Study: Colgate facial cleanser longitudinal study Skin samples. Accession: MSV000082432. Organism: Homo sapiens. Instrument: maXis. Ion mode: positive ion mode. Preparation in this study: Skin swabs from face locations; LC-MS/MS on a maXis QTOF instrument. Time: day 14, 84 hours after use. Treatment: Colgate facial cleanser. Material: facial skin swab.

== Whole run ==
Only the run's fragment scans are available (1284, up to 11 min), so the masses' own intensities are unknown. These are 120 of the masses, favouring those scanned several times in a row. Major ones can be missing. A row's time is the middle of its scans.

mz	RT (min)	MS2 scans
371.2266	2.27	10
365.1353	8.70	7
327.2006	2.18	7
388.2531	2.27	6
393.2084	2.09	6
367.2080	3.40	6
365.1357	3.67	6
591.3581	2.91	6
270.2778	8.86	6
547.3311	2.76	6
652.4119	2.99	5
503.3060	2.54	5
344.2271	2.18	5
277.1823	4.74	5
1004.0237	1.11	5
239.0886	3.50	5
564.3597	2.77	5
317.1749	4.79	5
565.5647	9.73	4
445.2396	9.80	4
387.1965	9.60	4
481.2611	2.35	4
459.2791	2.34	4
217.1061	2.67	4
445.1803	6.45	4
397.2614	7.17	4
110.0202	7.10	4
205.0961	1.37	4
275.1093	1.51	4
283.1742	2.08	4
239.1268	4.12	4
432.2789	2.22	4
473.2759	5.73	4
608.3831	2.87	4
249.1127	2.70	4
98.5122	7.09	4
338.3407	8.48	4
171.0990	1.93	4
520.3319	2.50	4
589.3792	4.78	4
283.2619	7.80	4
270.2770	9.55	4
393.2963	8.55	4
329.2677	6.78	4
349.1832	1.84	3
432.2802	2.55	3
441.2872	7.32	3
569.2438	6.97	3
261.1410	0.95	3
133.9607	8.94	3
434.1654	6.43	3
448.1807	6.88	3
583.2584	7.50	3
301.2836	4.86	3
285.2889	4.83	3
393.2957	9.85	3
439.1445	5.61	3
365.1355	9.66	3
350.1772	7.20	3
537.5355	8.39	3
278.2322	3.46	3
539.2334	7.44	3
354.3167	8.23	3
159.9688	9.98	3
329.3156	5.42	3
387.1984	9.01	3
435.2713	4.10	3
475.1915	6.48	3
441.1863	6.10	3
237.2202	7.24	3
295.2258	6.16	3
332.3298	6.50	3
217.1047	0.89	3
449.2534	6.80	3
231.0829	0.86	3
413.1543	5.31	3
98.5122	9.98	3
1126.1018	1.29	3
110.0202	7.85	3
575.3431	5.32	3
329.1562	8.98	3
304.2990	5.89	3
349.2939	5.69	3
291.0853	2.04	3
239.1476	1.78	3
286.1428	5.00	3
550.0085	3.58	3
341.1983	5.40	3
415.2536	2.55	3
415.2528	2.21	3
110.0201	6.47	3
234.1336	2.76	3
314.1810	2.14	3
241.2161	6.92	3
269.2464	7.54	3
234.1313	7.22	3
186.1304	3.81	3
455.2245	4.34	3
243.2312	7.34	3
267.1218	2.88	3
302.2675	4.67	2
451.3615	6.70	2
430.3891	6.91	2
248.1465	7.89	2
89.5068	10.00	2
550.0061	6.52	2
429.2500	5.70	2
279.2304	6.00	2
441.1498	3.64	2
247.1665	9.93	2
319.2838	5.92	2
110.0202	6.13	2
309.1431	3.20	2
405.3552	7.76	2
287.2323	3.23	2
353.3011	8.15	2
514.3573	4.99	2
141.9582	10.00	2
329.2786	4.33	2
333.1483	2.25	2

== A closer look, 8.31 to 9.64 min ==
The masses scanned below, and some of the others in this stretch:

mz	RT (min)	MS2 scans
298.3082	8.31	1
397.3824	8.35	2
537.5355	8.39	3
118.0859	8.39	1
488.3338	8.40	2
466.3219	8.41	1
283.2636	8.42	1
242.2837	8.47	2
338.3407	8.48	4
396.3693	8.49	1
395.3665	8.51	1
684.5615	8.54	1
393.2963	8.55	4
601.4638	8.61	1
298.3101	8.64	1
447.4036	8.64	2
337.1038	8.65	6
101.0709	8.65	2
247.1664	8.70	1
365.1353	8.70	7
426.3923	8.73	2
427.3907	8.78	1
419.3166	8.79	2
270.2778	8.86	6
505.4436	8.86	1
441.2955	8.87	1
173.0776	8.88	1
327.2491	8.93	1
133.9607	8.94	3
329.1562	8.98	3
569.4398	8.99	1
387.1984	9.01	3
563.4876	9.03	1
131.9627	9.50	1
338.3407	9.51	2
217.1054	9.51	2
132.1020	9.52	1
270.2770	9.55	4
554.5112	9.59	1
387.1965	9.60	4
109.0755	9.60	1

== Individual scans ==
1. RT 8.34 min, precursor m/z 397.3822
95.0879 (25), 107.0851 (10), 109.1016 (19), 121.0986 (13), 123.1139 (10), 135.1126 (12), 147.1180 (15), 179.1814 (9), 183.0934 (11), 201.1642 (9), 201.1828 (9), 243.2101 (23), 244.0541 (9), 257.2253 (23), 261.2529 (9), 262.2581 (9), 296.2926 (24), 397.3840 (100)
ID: Best ion formula, uncertain: C29H49+. A better scan would help confirm this.

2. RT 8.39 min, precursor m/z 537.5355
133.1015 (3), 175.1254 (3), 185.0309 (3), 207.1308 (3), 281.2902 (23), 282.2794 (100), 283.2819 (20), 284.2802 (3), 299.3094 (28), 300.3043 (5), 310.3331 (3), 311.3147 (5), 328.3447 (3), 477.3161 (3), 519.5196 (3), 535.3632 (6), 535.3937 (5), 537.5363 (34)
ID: Tentatively N-[2-(hexadecanoylamino)ethyl]hexadecanamide, CCCCCCCCCCCCCCCC(=O)NCCNC(=O)CCCCCCCCCCCCCCC or a related isomer (C34H68N2O2, [M+H]+). Estimated probability 0.59. Likely class: Fatty Acyls. A better scan would help confirm this.
Assigned peaks: 282.2794 = C18H36NO+ | 537.5363 = precursor

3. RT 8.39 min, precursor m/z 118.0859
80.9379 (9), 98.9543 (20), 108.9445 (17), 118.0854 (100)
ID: Best ion formula, uncertain: C5H12NO2+.

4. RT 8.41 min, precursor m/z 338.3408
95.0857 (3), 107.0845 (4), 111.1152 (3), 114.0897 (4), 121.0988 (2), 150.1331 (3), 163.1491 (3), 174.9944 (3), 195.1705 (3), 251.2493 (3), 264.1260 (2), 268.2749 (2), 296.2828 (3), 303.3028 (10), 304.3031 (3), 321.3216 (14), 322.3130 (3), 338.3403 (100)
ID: Composition C22H44NO+; not identified further.

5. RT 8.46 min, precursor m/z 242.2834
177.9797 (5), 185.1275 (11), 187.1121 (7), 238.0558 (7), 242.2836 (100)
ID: Composition C16H36N+; not identified further.

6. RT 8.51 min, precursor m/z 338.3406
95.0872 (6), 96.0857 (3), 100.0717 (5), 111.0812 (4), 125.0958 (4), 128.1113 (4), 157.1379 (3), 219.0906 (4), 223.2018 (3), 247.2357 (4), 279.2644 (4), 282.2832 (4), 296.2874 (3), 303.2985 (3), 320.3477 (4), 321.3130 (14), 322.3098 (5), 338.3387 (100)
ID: Likely formula C22H43NO ([M+H]+, ion C22H44NO+).

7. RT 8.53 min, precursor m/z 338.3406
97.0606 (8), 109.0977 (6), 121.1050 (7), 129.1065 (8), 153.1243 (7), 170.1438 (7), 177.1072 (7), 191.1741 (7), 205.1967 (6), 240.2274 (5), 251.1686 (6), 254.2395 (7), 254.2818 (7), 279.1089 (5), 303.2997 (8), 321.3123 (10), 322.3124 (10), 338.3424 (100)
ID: Tentatively the lipid FA 22:1 amide (C22H43NO, [M+H]+).

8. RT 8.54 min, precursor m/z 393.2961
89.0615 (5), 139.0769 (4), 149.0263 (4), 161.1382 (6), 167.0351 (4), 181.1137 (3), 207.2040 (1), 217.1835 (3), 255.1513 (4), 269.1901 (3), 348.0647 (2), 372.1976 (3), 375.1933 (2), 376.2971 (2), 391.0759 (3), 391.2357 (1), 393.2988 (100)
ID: Best ion formula, uncertain: C22H42NaO4+. A better scan would help confirm this.

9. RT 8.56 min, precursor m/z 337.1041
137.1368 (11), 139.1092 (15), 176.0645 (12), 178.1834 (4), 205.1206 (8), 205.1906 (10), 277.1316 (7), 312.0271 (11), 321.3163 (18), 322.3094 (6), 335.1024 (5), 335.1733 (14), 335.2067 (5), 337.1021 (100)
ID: Best ion formula, uncertain: C18H18NaO5+. A better scan would help confirm this.

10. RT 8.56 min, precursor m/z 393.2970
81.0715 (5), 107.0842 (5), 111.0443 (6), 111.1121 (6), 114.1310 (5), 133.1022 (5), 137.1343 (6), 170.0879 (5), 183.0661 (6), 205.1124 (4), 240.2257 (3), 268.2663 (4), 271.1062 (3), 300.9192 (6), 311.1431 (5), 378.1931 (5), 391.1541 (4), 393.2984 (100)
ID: Best ion formula, uncertain: C24H41O4+. A better scan would help confirm this.

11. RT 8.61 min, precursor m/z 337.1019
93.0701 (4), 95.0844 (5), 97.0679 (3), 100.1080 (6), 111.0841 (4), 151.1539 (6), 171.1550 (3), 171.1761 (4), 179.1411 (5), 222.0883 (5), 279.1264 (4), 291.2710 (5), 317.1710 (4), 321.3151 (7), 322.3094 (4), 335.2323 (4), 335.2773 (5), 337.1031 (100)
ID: Best ion formula, uncertain: C18H18NaO5+. A better scan would help confirm this.

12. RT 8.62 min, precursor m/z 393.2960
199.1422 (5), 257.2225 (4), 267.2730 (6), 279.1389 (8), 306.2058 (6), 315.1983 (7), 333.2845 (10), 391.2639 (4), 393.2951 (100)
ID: Best ion formula, uncertain: C22H42NaO4+. A better scan would help confirm this.

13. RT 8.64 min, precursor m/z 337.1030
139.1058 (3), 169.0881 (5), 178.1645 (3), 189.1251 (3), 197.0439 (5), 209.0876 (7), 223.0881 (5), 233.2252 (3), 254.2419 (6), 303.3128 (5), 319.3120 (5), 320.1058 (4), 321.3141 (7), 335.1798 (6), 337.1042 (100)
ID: Best ion formula, uncertain: C18H18NaO5+. A better scan would help confirm this.

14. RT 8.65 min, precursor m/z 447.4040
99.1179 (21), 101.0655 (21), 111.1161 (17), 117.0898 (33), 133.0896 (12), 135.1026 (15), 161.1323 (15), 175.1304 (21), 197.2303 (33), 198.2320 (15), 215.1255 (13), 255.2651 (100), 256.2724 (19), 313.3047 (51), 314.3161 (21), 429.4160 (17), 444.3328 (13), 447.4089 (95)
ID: Low-mass fragments fit 161.1323 C12H17+, 111.1161 C8H15+, 99.1179 C7H15+. Formula: undetermined. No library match.

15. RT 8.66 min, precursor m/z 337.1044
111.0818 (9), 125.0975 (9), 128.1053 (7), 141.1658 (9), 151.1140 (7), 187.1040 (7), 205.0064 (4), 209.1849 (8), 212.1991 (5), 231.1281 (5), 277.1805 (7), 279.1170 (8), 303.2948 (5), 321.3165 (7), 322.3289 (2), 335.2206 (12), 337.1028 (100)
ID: Best ion formula, uncertain: C18H18NaO5+. A better scan would help confirm this.

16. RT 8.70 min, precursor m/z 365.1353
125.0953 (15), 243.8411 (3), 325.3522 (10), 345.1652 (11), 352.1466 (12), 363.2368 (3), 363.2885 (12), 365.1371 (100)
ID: Best ion formula, uncertain: C20H22NaO5+. This ion alone may not settle the call.

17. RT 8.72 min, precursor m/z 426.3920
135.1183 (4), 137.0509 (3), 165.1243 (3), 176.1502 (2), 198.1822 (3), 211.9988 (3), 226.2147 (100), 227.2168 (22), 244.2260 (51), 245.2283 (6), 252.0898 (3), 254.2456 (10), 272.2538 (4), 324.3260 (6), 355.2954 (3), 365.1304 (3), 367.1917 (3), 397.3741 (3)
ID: Best ion formula, uncertain: C26H52NO3+. A better scan would help confirm this. Estimated probability 0.83.
Assigned peaks: 226.2147 = C14H28NO+ | 244.2260 = C14H30NO2+ (C12H22O lost) | 254.2456 = C16H32NO+ (C10H20O2 lost) | 324.3260 = C21H42NO+ (C5H10O2 lost)

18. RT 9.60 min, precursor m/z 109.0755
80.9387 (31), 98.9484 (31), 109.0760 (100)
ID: Likely formula C6H8N2 ([M+H]+, ion C6H9N2+).

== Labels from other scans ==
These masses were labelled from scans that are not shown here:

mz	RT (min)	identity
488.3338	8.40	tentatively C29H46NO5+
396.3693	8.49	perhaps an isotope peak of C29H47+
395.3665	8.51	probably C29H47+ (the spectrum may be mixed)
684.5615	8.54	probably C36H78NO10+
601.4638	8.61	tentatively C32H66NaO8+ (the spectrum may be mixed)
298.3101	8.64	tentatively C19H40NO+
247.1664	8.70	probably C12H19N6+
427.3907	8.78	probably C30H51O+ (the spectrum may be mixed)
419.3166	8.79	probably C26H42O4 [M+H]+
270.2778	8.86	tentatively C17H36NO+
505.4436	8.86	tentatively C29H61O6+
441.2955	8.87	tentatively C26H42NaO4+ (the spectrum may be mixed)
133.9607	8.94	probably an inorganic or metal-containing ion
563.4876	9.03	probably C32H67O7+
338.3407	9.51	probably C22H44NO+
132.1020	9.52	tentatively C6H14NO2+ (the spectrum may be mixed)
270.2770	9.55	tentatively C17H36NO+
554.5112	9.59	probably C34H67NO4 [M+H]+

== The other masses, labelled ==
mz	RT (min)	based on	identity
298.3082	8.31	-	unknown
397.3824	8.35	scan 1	tentatively C29H49+
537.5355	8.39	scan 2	tentatively N-[2-(hexadecanoylamino)ethyl]hexadecanamide or an isomer, C34H68N2O2 [M+H]+, usually a lab contaminant
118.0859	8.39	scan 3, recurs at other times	tentatively C5H12NO2+ (perhaps background, or a peak's tail)
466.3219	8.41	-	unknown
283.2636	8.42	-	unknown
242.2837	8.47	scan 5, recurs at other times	probably C16H36N+ (perhaps background, or a peak's tail)
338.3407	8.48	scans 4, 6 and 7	tentatively FA 22:1 amide, C22H43NO [M+H]+, usually a lab contaminant
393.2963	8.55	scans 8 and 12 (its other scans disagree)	tentatively C22H42NaO4+
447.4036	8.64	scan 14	unknown
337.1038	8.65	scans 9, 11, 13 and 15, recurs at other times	tentatively C18H18NaO5+ (perhaps background, or a peak's tail)
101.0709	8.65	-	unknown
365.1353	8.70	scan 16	tentatively C20H22NaO5+
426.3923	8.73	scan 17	tentatively C26H52NO3+
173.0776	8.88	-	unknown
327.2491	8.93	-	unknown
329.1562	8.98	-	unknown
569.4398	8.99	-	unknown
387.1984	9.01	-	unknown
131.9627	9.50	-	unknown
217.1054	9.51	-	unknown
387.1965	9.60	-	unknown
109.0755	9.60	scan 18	probably C6H8N2 [M+H]+